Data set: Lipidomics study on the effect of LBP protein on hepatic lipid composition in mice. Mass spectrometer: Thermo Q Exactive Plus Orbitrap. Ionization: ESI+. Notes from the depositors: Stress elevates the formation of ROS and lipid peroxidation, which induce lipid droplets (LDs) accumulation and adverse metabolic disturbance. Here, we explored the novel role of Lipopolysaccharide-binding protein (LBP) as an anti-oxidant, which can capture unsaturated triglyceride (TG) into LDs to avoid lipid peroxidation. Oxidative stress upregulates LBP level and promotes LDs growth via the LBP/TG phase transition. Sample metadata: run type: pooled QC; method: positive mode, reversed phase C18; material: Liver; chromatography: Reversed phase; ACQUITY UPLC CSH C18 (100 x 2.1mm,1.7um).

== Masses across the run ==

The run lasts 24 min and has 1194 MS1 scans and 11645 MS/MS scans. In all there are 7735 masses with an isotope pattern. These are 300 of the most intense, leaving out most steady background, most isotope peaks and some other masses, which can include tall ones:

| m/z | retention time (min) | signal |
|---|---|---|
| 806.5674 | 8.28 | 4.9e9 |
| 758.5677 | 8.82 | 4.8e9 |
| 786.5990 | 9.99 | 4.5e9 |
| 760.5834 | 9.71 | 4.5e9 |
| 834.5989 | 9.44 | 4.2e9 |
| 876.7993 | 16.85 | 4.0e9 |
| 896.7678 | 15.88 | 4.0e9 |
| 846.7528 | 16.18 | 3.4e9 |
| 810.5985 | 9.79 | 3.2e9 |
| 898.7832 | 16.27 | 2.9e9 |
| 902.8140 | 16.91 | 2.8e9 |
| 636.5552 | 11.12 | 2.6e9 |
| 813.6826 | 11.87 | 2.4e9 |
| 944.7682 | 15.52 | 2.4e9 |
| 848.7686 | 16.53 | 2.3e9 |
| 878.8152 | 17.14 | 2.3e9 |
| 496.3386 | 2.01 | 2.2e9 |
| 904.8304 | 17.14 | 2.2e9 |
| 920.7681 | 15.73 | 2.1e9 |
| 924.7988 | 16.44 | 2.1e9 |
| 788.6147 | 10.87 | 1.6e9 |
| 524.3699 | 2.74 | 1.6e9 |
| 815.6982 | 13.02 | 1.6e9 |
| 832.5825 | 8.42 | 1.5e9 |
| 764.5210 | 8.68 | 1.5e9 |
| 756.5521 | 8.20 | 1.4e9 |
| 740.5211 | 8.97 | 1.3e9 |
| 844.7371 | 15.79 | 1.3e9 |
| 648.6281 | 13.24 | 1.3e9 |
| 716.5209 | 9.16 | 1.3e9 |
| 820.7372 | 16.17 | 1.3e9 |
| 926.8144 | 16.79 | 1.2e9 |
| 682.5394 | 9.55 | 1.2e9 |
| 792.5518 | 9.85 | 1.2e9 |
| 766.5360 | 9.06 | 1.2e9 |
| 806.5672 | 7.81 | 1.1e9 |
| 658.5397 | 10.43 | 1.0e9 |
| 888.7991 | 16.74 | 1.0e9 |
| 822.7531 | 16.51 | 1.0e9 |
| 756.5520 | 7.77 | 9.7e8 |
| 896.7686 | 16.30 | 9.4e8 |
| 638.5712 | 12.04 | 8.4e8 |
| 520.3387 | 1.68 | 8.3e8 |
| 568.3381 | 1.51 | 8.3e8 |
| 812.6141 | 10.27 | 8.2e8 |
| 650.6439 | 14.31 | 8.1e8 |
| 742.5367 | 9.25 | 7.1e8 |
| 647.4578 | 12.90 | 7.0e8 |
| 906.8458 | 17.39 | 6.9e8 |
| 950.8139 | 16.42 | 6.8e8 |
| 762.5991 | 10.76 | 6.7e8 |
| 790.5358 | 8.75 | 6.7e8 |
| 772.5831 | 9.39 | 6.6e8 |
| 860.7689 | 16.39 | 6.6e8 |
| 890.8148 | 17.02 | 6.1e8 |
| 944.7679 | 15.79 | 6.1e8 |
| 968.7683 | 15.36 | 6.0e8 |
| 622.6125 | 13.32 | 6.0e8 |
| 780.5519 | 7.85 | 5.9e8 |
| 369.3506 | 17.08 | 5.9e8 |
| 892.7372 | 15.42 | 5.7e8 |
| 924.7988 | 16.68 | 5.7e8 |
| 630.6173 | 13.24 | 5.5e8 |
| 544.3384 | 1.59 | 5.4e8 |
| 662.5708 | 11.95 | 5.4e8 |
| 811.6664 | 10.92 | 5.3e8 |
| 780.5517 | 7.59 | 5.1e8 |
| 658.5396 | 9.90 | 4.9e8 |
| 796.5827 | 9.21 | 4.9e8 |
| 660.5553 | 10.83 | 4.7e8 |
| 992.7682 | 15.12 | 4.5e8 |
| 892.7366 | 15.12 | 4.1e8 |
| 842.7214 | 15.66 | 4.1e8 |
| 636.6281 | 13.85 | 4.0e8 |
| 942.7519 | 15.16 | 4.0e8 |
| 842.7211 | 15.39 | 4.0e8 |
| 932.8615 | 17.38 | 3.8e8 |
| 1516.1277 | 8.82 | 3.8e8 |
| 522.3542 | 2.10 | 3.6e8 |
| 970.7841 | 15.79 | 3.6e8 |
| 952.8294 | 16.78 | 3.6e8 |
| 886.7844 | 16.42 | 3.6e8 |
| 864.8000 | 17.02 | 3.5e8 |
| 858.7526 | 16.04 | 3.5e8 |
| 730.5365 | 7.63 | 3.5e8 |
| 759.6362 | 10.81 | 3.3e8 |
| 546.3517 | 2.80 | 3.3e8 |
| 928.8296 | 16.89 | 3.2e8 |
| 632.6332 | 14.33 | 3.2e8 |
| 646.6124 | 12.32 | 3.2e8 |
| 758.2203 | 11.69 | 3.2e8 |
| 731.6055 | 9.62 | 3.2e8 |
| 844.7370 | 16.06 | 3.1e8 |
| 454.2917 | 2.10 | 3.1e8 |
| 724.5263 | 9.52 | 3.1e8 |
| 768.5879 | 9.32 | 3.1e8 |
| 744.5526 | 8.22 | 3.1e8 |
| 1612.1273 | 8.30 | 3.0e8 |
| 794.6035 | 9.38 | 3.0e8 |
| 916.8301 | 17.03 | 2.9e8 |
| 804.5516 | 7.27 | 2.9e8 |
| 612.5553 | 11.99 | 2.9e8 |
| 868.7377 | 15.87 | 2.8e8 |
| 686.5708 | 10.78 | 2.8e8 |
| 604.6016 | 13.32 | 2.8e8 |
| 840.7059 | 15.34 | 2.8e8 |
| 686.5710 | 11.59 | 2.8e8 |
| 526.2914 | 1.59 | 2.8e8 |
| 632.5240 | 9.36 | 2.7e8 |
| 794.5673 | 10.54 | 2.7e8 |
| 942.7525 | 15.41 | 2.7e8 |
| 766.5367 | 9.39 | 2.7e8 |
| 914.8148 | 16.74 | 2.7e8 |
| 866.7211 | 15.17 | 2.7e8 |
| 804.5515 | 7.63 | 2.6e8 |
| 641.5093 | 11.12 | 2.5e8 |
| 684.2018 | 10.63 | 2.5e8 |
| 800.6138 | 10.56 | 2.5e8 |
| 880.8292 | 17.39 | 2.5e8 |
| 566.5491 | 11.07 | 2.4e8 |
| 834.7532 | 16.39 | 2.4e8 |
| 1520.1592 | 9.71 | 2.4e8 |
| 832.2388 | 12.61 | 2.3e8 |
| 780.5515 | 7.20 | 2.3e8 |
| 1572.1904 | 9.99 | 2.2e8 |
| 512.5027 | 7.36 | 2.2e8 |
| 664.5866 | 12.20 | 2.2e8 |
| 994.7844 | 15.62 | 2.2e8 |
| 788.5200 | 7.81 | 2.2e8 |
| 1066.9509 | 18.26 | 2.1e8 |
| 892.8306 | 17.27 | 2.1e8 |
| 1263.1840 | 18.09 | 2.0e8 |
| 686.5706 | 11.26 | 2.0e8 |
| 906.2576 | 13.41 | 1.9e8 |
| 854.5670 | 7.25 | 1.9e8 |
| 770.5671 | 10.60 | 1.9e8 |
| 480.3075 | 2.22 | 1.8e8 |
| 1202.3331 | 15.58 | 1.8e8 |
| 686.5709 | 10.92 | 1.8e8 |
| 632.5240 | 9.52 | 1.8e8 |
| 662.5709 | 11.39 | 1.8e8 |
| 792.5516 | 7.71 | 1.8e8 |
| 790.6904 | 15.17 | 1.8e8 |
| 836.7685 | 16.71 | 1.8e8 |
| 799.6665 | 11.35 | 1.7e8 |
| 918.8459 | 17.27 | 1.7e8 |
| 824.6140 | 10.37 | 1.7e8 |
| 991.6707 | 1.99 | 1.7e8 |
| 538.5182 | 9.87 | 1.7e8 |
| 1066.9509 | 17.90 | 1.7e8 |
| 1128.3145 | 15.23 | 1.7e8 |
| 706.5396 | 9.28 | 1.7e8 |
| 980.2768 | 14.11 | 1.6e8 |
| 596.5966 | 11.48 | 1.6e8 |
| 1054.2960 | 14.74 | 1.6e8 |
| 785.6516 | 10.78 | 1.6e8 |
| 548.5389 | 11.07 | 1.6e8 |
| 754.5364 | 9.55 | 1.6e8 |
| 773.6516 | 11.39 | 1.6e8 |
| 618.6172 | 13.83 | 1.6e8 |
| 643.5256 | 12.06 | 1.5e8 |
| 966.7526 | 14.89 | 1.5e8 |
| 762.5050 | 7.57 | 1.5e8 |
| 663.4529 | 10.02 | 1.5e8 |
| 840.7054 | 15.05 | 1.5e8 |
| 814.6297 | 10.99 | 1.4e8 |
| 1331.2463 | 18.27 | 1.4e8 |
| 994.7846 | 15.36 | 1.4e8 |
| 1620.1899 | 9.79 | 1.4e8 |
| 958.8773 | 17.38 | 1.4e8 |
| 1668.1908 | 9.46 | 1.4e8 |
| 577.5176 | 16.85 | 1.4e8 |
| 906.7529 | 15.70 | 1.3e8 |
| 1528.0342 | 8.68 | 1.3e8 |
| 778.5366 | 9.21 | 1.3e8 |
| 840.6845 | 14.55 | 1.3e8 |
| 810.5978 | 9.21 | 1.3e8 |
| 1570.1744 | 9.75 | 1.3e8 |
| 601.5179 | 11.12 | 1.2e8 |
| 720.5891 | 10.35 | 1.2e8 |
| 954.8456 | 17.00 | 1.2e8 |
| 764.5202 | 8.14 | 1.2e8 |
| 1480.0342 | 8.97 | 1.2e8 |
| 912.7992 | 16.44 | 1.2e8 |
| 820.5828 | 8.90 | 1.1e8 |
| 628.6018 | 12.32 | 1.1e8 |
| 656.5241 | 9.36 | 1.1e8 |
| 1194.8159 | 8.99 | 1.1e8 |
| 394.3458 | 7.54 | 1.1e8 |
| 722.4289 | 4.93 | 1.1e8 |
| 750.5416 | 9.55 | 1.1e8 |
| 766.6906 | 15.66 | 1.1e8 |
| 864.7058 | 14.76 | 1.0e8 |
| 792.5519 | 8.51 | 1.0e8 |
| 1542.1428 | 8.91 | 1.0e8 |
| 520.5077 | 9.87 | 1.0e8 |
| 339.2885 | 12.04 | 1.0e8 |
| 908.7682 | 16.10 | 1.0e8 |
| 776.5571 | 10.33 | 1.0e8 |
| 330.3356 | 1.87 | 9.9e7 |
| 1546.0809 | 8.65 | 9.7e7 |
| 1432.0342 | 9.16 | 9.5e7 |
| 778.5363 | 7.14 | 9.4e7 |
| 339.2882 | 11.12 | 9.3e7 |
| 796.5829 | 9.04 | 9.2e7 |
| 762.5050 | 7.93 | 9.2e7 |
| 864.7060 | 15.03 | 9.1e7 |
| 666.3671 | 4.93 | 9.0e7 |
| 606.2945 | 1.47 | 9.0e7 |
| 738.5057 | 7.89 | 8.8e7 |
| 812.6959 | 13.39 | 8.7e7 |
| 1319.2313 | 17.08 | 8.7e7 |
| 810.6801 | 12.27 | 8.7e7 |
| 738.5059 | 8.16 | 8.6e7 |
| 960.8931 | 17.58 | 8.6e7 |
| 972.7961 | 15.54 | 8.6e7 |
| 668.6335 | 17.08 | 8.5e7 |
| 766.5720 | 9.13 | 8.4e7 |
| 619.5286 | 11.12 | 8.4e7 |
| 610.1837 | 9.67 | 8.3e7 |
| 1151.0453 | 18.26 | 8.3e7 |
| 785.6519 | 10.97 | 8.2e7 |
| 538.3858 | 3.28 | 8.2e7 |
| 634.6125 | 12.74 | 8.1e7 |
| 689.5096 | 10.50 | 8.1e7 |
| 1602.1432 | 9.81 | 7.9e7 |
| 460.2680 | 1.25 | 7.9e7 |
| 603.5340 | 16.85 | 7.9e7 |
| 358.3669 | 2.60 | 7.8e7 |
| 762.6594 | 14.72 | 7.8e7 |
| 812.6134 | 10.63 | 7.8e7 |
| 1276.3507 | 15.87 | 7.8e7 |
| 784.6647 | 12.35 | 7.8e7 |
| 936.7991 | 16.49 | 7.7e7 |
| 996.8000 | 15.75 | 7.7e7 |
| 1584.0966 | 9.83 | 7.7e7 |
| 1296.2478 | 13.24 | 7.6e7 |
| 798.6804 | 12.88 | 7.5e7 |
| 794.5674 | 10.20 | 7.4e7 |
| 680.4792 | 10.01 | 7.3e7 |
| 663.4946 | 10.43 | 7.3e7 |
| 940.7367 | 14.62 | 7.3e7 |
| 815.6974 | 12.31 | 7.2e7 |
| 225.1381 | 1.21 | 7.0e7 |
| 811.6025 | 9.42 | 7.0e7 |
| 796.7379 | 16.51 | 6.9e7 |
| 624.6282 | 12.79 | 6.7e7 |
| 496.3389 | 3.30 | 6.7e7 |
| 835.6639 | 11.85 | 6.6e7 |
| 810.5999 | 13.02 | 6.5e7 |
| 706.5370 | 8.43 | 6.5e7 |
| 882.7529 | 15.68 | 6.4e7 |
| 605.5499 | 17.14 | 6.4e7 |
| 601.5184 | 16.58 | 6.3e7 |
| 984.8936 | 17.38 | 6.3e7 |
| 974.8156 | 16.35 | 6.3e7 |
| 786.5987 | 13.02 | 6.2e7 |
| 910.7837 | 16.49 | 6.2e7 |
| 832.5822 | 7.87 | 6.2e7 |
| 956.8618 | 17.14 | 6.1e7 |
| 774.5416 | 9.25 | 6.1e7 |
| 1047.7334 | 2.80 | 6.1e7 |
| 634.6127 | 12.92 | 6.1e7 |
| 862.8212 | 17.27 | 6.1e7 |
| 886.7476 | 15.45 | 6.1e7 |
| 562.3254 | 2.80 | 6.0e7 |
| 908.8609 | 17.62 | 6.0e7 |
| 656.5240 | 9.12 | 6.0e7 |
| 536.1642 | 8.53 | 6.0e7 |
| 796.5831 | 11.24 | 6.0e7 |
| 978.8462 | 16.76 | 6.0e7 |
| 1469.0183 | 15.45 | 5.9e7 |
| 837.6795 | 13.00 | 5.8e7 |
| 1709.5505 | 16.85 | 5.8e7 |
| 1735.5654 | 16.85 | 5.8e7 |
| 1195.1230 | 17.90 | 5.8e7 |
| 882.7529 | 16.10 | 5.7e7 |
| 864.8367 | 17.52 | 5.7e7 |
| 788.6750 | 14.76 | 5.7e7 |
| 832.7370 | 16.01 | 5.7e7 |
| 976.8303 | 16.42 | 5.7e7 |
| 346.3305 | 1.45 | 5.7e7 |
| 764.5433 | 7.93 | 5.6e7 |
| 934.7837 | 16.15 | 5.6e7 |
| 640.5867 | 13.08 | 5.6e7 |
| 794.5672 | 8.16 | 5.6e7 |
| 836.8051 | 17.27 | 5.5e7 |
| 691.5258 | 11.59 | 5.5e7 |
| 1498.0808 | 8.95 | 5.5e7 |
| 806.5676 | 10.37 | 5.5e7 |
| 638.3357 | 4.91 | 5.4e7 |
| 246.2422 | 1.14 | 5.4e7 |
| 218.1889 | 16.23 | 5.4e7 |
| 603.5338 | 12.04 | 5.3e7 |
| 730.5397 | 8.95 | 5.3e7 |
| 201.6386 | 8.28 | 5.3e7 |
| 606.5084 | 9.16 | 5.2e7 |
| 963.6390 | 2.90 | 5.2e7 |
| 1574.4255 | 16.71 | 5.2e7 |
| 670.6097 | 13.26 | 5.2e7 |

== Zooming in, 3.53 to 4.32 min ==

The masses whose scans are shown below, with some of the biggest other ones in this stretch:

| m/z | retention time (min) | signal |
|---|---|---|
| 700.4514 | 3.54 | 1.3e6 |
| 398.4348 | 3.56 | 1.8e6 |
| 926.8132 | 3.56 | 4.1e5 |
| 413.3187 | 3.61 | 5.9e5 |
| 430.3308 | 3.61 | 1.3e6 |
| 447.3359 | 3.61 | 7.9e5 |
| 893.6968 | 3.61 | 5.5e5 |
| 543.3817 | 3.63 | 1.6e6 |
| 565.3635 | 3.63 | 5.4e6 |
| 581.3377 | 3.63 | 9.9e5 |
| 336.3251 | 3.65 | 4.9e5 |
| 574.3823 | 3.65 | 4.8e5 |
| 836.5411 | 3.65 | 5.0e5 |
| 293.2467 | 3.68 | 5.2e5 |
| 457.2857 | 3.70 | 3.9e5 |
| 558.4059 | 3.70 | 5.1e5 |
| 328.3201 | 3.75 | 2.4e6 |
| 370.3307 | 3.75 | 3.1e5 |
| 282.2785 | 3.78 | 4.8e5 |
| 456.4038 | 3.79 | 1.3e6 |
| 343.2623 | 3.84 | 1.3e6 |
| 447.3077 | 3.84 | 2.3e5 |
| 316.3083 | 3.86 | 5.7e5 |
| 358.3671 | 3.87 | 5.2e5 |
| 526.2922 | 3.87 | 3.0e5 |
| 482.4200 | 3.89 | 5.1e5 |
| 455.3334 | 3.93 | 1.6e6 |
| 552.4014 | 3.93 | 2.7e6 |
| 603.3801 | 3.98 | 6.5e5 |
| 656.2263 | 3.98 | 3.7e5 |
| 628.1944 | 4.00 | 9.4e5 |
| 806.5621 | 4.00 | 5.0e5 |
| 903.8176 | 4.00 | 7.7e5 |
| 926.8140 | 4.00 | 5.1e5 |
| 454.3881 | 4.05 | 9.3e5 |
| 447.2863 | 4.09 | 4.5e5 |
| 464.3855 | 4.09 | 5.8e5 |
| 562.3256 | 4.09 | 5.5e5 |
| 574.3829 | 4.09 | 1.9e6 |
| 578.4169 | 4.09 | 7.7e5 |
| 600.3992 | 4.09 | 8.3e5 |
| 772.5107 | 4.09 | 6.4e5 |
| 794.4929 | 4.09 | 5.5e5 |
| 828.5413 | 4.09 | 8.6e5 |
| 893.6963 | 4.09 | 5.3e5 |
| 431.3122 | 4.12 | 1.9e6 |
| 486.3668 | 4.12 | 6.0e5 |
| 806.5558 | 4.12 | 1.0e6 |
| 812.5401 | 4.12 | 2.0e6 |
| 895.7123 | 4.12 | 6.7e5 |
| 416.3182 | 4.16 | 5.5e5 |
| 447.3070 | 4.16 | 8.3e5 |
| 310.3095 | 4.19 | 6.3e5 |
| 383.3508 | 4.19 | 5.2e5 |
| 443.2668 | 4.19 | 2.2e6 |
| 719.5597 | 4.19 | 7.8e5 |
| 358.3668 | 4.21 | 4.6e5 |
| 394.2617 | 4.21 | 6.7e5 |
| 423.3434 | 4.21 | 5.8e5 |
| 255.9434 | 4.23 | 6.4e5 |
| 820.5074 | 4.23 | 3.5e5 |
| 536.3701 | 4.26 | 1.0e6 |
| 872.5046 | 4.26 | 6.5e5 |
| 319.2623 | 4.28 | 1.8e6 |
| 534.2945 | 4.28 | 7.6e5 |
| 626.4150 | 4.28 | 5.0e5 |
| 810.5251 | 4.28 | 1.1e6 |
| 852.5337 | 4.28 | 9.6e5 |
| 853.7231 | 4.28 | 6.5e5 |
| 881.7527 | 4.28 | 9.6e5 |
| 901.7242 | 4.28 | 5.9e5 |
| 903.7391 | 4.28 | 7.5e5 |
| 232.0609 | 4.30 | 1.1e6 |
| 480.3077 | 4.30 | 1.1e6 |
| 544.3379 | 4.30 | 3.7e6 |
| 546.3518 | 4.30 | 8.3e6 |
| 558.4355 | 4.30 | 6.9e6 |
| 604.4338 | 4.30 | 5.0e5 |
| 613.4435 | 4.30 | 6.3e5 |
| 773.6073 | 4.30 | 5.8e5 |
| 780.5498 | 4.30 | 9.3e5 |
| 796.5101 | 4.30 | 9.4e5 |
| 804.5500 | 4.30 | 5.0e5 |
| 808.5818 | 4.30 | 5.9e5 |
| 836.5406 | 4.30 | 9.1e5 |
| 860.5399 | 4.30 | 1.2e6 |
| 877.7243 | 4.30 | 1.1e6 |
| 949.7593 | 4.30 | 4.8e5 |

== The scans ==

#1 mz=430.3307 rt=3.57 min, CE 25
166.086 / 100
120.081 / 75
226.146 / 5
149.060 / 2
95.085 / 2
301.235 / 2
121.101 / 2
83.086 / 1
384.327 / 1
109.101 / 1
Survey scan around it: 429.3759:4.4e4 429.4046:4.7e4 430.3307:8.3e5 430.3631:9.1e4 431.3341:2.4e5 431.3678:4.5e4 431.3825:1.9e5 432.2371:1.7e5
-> Ion C27H44NO3+, likely [M+H]+ of C27H43NO3; structure open. Estimated probability 0.97. Likely class: Carboxylic acids and derivatives.
Peak assignments:
  166.086: C9H12NO2+
  120.081: C8H10N+

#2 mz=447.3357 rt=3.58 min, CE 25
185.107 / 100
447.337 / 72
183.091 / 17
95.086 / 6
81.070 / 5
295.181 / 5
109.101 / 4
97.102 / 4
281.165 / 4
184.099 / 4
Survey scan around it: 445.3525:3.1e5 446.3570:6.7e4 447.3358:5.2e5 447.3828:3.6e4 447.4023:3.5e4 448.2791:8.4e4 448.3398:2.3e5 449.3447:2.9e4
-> Ion C30H43N2O+, likely [M+H]+ of C30H42N2O; structure open. Estimated probability 0.93. Likely class: Benzene and substituted derivatives.
Peak assignments:
  447.337: C30H43N2O+ precursor
  295.181: C19H23N2O+ loss of C11H20
  281.165: C18H21N2O+ loss of C12H22
  185.107: C12H13N2+
  183.091: C12H11N2+
  109.101: C8H13+
  97.102: C7H13+
  95.086: C7H11+
  81.070: C6H9+

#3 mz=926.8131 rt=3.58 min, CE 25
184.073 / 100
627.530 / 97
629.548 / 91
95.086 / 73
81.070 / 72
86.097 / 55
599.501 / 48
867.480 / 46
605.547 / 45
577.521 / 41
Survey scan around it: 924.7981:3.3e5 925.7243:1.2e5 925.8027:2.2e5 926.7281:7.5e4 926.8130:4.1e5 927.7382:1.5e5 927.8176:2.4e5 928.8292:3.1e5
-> Precursor ion composition C59H108NO6+; no structure assigned.
Peak assignments:
  577.521: C37H69O4+
  95.086: C7H11+
  86.097: C5H12N+
  81.070: C6H9+

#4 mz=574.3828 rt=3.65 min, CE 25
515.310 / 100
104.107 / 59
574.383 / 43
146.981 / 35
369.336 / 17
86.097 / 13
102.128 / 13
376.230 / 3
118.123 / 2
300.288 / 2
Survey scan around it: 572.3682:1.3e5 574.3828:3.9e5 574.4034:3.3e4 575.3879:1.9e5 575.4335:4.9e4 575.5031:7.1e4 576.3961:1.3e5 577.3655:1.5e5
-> Ion C28H58NNaO7P+, likely [M+Na]+ of C28H58NO7P; structure open. Estimated probability 0.96. Likely class: Glycerophospholipids.
Peak assignments:
  574.383: C28H58NNaO7P+ precursor
  515.310: C25H49NaO7P+ loss of C3H9N
  369.336: C23H45O3+
  146.981: C2H5NaO4P+
  104.107: C5H14NO+
  102.128: C6H16N+
  86.097: C5H12N+

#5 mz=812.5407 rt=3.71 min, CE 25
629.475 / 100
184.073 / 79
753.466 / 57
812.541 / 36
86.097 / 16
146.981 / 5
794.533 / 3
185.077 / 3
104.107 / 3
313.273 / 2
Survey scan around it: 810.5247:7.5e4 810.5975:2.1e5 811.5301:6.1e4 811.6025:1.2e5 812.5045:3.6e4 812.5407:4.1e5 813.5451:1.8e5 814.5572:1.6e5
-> Ion C44H79NO10P+, likely [M+H]+ of C44H78NO10P; structure open. Estimated probability 0.73. Likely class: Glycerophospholipids. This scan alone may not settle the call.
Peak assignments:
  812.541: C44H79NO10P+ precursor
  629.475: C32H70O9P+ loss of C12H9NO
  184.073: C5H15NO4P+
  86.097: C5H12N+

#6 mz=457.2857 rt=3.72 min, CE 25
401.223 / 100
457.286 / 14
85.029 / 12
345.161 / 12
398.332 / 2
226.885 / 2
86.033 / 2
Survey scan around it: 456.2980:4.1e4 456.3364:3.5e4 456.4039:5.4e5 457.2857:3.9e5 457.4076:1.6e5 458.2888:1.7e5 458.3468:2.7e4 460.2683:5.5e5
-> Fragments with one fitting formula: 85.029 C4H5O2+. Candidate ion formulas, none certain: C30H37N2O2+ 0.09.

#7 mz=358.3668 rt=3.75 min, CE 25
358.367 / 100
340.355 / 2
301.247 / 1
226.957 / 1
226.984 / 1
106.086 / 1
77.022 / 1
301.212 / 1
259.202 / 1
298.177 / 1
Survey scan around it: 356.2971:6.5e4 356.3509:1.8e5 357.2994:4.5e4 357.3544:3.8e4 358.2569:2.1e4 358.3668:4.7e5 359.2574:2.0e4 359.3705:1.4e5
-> Ion formula probably C22H48NO2+. This scan alone may not settle the call.

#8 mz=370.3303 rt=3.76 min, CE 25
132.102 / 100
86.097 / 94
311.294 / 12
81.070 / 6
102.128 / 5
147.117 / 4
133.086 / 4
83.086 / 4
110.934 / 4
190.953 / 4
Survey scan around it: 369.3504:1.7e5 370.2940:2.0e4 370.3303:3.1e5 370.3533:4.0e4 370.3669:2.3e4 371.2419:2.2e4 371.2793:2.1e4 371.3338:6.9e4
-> Ion C22H44NO3+, likely [M+H]+ of C22H43NO3; structure open. Estimated probability 0.97.
Peak assignments:
  311.294: C20H39O2+ loss of C2H5NO
  147.117: C11H15+
  132.102: C6H14NO2+
  102.128: C6H16N+
  86.097: C5H12N+
  83.086: C6H11+
  81.070: C6H9+

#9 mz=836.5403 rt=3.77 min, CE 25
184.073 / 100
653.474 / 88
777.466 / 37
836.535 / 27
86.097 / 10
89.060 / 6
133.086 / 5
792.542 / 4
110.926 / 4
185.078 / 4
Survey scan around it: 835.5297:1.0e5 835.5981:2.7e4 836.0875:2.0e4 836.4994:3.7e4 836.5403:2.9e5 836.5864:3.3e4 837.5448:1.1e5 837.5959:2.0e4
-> Fragments with one fitting formula: 89.060 C4H9O2+, 86.097 C5H12N+.

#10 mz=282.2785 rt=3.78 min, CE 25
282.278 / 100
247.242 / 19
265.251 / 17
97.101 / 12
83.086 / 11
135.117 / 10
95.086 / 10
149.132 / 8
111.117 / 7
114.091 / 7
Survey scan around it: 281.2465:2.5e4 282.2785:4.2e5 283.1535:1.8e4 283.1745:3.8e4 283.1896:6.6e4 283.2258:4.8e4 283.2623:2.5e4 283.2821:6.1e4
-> Tentatively the lipid FA 18:1 amide (C18H35NO, [M+H]+). Estimated probability 0.62.
Peak assignments:
  282.278: C18H36NO+ precursor
  247.242: C18H31+ loss of H2O + NH3
  149.132: C11H17+
  135.117: C10H15+
  114.091: C6H12NO+ loss of C12H24
  111.117: C8H15+ loss of C10H21NO
  97.101: C7H13+ loss of C11H23NO
  95.086: C7H11+ loss of C11H25NO
  83.086: C6H11+ loss of C12H25NO

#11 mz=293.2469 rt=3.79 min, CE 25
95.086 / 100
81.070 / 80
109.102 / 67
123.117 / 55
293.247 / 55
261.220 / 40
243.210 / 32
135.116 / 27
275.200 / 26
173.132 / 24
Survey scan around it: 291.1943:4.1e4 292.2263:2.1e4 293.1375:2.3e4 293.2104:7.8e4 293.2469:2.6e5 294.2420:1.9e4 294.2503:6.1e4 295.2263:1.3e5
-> Tentatively the lipid FA 18:3 methyl ester (C19H32O2, [M+H]+). Estimated probability 0.51.
Peak assignments:
  293.247: C19H33O2+ precursor
  135.116: C10H15+ loss of C9H18O2
  123.117: C9H15+ loss of C10H18O2
  109.102: C8H13+ loss of C11H20O2
  95.086: C7H11+ loss of C12H22O2
  81.070: C6H9+

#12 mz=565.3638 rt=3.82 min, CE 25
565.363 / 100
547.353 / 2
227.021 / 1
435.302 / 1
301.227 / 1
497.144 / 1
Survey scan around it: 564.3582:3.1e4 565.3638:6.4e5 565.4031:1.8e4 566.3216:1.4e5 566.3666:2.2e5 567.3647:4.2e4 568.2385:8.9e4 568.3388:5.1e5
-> Ion C29H54N2NaO5S+, likely [M+Na]+ of C29H54N2O5S; structure open. Estimated probability 0.88. Likely class: Fatty Acyls. Another ion of the same compound would help confirm this.
Peak assignments:
  565.363: C29H54N2NaO5S+ precursor
  547.353: C29H52N2NaO4S+ loss of H2O
  435.302: C23H44N2NaO2S+ loss of C6H10O3

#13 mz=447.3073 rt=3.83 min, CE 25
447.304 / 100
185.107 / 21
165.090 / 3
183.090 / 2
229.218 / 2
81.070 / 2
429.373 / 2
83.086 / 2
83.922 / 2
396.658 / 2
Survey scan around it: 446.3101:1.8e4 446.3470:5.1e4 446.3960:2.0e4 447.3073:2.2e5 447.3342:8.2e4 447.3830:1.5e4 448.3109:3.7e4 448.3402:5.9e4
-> Fragments with one fitting formula: 83.086 C6H11+, 81.070 C6H9+.

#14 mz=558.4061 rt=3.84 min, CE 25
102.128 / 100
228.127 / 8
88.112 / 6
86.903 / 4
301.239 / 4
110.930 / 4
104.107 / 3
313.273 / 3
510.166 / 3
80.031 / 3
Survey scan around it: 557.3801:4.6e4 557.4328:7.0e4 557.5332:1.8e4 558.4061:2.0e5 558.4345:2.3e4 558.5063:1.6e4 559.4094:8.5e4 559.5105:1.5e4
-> Fragments with one fitting formula: 102.128 C6H16N+, 88.112 C5H14N+.

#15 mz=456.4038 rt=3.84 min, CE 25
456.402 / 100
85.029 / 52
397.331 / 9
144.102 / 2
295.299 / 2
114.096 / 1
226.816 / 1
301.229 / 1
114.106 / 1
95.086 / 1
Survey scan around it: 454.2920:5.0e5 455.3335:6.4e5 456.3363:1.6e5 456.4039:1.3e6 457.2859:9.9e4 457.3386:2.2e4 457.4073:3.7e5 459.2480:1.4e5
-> [M+H]+ of CAR 20:0, C27H53NO4 (rule-based lipid annotation).
Peak assignments:
  456.402: C27H54NO4+ precursor
  397.331: C24H45O4+ loss of C3H9N
  144.102: C7H14NO2+
  85.029: C4H5O2+

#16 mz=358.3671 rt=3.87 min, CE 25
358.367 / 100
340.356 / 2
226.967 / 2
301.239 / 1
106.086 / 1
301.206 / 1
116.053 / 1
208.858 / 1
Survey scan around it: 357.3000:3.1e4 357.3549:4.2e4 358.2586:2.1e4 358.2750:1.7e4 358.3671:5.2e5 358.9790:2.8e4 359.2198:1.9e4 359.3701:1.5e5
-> Ion formula probably C22H48NO2+.

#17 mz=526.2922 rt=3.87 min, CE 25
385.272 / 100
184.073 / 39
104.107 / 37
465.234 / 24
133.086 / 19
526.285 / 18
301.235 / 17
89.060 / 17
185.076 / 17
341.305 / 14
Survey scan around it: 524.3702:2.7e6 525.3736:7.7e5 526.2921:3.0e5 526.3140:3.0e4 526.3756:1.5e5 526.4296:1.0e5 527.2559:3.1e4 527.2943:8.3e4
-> Ion formula probably C27H45NO7P+.

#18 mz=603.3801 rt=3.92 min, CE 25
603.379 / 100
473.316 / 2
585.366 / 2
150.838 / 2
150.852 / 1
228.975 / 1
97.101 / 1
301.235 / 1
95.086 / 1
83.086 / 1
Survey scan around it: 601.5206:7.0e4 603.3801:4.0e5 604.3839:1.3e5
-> Fragments with one fitting formula: 97.101 C7H13+, 95.086 C7H11+, 83.086 C6H11+.

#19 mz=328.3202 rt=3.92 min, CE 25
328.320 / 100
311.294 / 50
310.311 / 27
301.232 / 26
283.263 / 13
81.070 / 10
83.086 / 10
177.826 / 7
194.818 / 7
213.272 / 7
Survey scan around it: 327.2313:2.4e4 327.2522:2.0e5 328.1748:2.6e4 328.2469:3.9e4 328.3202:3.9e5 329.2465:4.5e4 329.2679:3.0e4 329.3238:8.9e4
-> Tentatively NAE 18:0, CCCCCCCCCCCCCCCCCC(=O)NCCO or a related isomer (C20H41NO2, [M+H]+). Estimated probability 0.66.
Peak assignments:
  328.320: C20H42NO2+ precursor
  311.294: C20H39O2+ loss of NH3
  310.311: C20H40NO+ loss of H2O
  283.263: C18H35O2+ loss of C2H7N
  83.086: C6H11+
  81.070: C6H9+

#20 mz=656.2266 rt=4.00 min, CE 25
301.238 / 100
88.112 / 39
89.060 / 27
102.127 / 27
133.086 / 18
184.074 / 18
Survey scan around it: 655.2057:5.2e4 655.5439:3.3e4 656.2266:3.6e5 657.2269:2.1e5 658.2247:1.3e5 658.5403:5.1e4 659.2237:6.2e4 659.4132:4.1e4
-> Fragments with one fitting formula: 102.127 C6H16N+, 89.060 C4H9O2+, 88.112 C5H14N+. Commonly read as 89.060 (polyethylene glycol unit), though other structures fit. Candidate ion formulas, none certain: C40H34NO8+ 0.45.

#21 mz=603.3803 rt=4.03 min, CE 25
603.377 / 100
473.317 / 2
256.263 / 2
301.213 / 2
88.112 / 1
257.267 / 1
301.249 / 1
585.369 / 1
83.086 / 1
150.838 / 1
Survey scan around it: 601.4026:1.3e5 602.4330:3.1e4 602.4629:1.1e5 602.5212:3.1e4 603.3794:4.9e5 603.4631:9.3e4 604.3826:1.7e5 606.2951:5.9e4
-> Fragments with one fitting formula: 88.112 C5H14N+, 83.086 C6H11+. Candidate ion formulas, none certain: C37H51N2O5+ 0.11.

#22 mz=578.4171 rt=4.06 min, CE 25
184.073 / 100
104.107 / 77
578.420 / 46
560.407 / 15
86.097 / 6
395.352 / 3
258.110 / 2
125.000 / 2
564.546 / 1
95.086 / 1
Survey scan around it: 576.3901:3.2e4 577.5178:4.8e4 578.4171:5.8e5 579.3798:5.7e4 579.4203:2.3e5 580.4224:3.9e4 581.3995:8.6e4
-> Level 3: LPC 22:1 | C30H60NO7P | [M+H]+.
Peak assignments:
  578.420: C30H61NO7P+ precursor
  560.407: C30H59NO6P+ loss of H2O
  184.073: C5H15NO4P+
  104.107: C5H14NO+
  86.097: C5H12N+

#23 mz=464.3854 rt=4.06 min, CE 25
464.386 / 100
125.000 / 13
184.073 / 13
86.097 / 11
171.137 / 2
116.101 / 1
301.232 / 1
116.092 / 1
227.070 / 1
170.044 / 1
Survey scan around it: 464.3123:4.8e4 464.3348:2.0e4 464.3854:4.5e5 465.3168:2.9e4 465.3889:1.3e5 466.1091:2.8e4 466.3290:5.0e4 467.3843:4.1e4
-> Ion formula C25H55NO4P+; adduct and structure open. Estimated probability 1.00.
Peak assignments:
  464.386: C25H55NO4P+ precursor
  184.073: C5H15NO4P+
  125.000: C2H6O4P+
  86.097: C5H12N+

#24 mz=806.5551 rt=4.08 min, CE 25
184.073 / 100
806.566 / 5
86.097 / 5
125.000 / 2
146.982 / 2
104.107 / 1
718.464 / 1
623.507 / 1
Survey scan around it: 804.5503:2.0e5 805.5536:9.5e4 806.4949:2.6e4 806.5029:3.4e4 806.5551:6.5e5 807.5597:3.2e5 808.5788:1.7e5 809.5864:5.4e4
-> Ion formula C42H81NO11P+; adduct and structure open. Estimated probability 0.96.
Peak assignments:
  184.073: C5H15NO4P+
  86.097: C5H12N+

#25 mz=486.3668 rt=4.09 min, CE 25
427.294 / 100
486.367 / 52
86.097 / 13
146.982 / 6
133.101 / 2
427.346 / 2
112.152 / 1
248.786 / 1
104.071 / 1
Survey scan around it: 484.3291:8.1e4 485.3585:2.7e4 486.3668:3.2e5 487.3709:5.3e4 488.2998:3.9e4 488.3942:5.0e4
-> Ion formula C25H54NNaO4P+; adduct and structure open. Another ion of the same compound would help confirm this. Estimated probability 0.98.
Peak assignments:
  486.367: C25H54NNaO4P+ precursor
  427.294: C22H45NaO4P+ loss of C3H9N
  146.982: C2H5NaO4P+
  86.097: C5H12N+

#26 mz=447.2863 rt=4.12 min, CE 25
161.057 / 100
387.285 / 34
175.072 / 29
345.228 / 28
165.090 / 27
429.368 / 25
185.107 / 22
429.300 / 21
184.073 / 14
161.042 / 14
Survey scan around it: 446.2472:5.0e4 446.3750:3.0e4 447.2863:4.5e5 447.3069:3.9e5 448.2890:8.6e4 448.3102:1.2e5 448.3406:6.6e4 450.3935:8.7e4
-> Ion formula C25H44KO4+; adduct and structure open. Another ion of the same compound would help confirm this.

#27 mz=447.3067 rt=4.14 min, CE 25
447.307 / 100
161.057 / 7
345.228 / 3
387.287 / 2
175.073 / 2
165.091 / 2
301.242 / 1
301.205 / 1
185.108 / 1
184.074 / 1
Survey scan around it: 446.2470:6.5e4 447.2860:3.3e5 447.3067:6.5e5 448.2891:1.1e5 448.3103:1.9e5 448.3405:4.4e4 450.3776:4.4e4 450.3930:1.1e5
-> Losses from the precursor: C2H4O2 to 387.287.

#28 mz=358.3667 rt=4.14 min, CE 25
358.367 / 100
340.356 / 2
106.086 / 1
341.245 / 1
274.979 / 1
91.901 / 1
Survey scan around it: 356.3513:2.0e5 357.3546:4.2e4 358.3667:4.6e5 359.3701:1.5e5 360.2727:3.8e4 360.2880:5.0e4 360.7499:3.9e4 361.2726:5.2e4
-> Ion formula probably C22H48NO2+. This scan alone may not settle the call.

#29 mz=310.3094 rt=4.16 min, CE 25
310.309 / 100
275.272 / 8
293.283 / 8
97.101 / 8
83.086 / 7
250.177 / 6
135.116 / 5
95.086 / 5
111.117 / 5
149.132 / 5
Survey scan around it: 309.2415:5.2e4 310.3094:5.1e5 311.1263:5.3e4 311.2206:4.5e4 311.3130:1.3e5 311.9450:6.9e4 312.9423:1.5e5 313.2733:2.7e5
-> Ion C20H40NO+, likely [M+H]+ of C20H39NO; structure open. Estimated probability 0.72.
Peak assignments:
  310.309: C20H40NO+ precursor
  149.132: C11H17+
  135.116: C10H15+
  111.117: C8H15+ loss of C12H25NO
  97.101: C7H13+
  95.086: C7H11+
  83.086: C6H11+

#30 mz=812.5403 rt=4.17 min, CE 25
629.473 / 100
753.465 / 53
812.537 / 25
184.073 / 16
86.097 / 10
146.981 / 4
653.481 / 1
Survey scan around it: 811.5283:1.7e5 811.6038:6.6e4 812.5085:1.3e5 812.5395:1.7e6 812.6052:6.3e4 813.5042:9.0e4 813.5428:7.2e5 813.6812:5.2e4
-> Likely the lipid PC 34:2;O2 (C42H80NO10P, [M+Na]+). Another ion of the same compound would help confirm this. Estimated probability 0.86.
Peak assignments:
  812.537: C42H80NNaO10P+ precursor
  629.473: C39H66O4P+
  86.097: C5H12N+

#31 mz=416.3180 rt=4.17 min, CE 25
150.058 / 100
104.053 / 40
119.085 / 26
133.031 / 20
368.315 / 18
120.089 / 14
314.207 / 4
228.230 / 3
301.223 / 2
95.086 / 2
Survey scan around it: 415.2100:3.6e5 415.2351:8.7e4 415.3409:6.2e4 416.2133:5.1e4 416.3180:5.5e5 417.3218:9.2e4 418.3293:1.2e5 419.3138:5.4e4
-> Tentatively N-Stearoyl Methionine, CCCCCCCCCCCCCCCCCC(=O)NC(CCSC)C(=O)O or a related isomer (C23H45NO3S, [M+H]+). Estimated probability 0.62.
Peak assignments:
  368.315: C22H42NO3+ loss of CH4S
  150.058: C5H12NO2S+
  133.031: C5H9O2S+
  119.085: C9H11+
  104.053: C4H10NS+

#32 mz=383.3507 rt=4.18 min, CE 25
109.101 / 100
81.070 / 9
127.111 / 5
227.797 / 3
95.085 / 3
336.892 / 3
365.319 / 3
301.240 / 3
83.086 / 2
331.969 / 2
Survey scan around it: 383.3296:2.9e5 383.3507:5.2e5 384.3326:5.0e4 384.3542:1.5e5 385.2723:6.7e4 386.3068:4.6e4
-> Ion C24H47O3+, likely [M+H]+ of C24H46O3; structure open. Estimated probability 0.89. Likely class: Fatty Acyls.
Peak assignments:
  127.111: C8H15O+
  109.101: C8H13+
  81.070: C6H9+

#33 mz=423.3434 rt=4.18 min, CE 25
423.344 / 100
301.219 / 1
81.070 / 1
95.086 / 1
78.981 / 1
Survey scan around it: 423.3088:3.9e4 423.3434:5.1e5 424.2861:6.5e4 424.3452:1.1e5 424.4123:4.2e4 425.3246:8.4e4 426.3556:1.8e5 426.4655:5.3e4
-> Ion formula probably C24H48NaO4+. This scan alone may not settle the call.

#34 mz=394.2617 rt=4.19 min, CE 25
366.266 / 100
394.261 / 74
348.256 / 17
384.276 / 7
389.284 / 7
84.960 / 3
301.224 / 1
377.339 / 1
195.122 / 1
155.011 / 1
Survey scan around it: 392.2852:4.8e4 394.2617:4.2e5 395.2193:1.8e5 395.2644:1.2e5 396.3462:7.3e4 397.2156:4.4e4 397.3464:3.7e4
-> Candidate ion formulas, none certain: C19H40NO5S+ 0.31.

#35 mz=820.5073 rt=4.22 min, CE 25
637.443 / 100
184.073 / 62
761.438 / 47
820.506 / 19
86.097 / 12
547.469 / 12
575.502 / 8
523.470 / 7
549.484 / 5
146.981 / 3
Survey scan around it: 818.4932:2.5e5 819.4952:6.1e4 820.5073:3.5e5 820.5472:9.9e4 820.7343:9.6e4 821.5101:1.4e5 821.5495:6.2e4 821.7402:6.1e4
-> Ion formula probably C43H76NNaO10P+. Estimated probability 0.67.
Peak assignments:
  820.506: C43H76NNaO10P+ precursor
  761.438: C40H67NaO10P+ loss of C3H9N
  549.484: C33H66NaO4+
  547.469: C33H64NaO4+
  523.470: C31H64NaO4+
  86.097: C5H12N+
Structure candidates for C43H76NO10P [M+Na]+, most likely first:
  CCCCCCCCCCCCCCC(=O)OCC(COP(=O)([O-])OCC[N+](C)(C)C)OC(=O)CCCC=CCC1C=CC(=O)C1C=CC(O)CCCCC (0.08)
  CCCCCCCCCCCCCCC(=O)OC(COC(=O)CCCC=CCC1C=CC(=O)C1C=CC(O)CCCCC)COP(=O)([O-])OCC[N+](C)(C)C (0.05)
  not listed (0.87)

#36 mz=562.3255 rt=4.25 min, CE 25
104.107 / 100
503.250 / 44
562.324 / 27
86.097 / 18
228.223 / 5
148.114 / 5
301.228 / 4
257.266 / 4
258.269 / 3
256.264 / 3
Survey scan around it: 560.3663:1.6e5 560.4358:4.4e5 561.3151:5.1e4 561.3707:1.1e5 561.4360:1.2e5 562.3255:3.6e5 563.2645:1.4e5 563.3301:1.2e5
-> Tentatively the lipid LPC 18:0 (C26H54NO7P, [M+K]+). Estimated probability 0.56.
Peak assignments:
  562.324: C26H54KNO7P+ precursor
  104.107: C5H14NO+
  86.097: C5H12N+

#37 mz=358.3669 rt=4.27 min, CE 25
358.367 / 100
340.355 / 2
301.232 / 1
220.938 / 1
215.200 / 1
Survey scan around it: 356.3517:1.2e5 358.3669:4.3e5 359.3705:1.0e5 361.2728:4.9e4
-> Ion formula probably C22H48NO2+.

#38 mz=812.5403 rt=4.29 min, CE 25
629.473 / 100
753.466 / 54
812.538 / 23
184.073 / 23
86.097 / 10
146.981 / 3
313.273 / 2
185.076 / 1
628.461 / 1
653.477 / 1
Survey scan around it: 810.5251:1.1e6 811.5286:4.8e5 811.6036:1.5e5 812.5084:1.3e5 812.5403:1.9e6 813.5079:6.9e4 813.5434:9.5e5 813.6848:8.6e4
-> Likely the lipid PC 34:2;O2 (C42H80NO10P, [M+Na]+). Another ion of the same compound would help confirm this. Estimated probability 0.87.
Peak assignments:
  812.538: C42H80NNaO10P+ precursor
  753.466: C39H71NaO10P+ loss of C3H9N
  629.473: C37H66NaO6+ loss of C5H14NO4P
  86.097: C5H12N+

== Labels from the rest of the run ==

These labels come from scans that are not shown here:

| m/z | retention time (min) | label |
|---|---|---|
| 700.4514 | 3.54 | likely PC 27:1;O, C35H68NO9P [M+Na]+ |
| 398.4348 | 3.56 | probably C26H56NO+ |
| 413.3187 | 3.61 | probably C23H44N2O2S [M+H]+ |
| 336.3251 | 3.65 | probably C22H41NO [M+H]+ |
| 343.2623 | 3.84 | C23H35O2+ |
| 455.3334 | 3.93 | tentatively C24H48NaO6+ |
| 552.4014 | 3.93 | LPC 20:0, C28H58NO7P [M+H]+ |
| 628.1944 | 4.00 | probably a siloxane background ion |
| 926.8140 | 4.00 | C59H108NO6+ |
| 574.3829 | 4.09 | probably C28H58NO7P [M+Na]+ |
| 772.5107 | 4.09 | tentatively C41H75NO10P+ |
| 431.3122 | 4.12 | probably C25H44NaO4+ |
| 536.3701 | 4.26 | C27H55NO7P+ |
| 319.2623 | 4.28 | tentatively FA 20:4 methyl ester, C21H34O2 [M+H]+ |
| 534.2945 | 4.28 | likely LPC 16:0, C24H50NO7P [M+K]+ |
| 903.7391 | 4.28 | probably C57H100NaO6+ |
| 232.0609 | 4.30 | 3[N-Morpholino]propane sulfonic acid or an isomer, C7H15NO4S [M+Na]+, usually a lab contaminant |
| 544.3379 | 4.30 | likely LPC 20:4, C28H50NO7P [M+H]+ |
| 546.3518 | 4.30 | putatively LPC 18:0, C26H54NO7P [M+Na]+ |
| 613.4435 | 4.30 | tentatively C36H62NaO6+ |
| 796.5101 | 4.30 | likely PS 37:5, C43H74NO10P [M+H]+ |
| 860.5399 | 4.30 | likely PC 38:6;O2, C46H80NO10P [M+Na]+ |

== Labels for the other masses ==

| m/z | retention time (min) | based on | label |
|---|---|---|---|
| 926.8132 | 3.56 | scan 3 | C59H108NO6+ |
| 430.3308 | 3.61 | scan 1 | probably C27H43NO3 [M+H]+ |
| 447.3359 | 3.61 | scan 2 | probably C30H42N2O [M+H]+ |
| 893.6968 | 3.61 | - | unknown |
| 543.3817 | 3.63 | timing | probably [M+H]+ of the molecule that gives 565.3635 (C29H54N2O5S) |
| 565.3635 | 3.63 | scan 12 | probably C29H54N2O5S [M+Na]+ |
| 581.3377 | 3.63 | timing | probably [M+K]+ of the molecule that gives 565.3635 (C29H54N2O5S) |
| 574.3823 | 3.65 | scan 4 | probably C28H58NO7P [M+Na]+ |
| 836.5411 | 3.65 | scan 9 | unknown |
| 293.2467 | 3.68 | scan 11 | tentatively FA 18:3 methyl ester, C19H32O2 [M+H]+ |
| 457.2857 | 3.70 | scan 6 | unknown |
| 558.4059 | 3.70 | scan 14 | unknown |
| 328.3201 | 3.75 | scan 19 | tentatively NAE 18:0 or an isomer, C20H41NO2 [M+H]+ |
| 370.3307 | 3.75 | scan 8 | probably C22H43NO3 [M+H]+ |
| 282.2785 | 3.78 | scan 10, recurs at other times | tentatively FA 18:1 amide, C18H35NO [M+H]+, usually a lab contaminant (perhaps background, or a peak's tail) |
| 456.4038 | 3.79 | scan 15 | CAR 20:0, C27H53NO4 [M+H]+ |
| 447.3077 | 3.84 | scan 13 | unknown |
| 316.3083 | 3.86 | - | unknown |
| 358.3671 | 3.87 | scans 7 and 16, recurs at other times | tentatively C22H48NO2+ (perhaps background, or a peak's tail) |
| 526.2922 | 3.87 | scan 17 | tentatively C27H45NO7P+ |
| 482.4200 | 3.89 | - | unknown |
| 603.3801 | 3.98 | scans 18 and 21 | unknown |
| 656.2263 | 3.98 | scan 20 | unknown |
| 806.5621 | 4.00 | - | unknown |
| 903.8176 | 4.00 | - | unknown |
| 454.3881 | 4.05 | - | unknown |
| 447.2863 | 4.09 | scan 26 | probably C25H44KO4+ |
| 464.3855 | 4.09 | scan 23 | C25H55NO4P+ |
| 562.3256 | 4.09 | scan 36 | tentatively LPC 18:0, C26H54NO7P [M+K]+ |
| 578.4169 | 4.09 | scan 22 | LPC 22:1, C30H60NO7P [M+H]+ |
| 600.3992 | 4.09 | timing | probably [M+Na]+ of the molecule that gives 578.4169 (LPC 22:1) |
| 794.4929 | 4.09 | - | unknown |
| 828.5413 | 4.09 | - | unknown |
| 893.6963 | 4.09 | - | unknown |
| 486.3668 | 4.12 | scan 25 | probably C25H54NNaO4P+ |
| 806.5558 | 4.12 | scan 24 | C42H81NO11P+ |
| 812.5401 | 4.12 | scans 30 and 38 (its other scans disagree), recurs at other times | likely PC 34:2;O2, C42H80NO10P [M+Na]+ (perhaps background, or a peak's tail) |
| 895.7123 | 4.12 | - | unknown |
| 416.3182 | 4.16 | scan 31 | tentatively N-Stearoyl Methionine or an isomer, C23H45NO3S [M+H]+ |
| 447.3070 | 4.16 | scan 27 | unknown |
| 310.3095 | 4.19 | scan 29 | probably C20H39NO [M+H]+ |
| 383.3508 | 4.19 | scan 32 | probably C24H46O3 [M+H]+ |
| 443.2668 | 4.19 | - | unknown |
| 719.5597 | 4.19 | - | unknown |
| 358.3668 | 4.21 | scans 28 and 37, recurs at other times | tentatively C22H48NO2+ (perhaps background, or a peak's tail) |
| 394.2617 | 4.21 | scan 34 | unknown |
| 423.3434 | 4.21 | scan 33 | tentatively C24H48NaO4+ |
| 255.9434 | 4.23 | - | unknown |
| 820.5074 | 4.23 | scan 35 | tentatively C43H76NNaO10P+ |
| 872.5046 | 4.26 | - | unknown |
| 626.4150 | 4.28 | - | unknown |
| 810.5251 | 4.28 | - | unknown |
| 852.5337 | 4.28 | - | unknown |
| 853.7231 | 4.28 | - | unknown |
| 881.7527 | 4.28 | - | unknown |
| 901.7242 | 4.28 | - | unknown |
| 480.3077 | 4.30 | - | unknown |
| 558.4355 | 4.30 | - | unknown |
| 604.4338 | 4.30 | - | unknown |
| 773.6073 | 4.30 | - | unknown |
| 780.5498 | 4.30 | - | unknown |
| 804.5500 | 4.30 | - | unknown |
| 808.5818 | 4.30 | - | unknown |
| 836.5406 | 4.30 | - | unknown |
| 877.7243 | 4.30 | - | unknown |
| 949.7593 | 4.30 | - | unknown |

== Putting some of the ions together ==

- At 3.63 min, 3 masses probably come from one molecule, C29H54N2O5S: 565.3635 [M+Na]+, 543.3817 [M+H]+ and 581.3377 [M+K]+.
- At 4.09 min, 2 masses probably come from one molecule, LPC 22:1 (C30H60NO7P): 578.4169 [M+H]+ and 600.3992 [M+Na]+.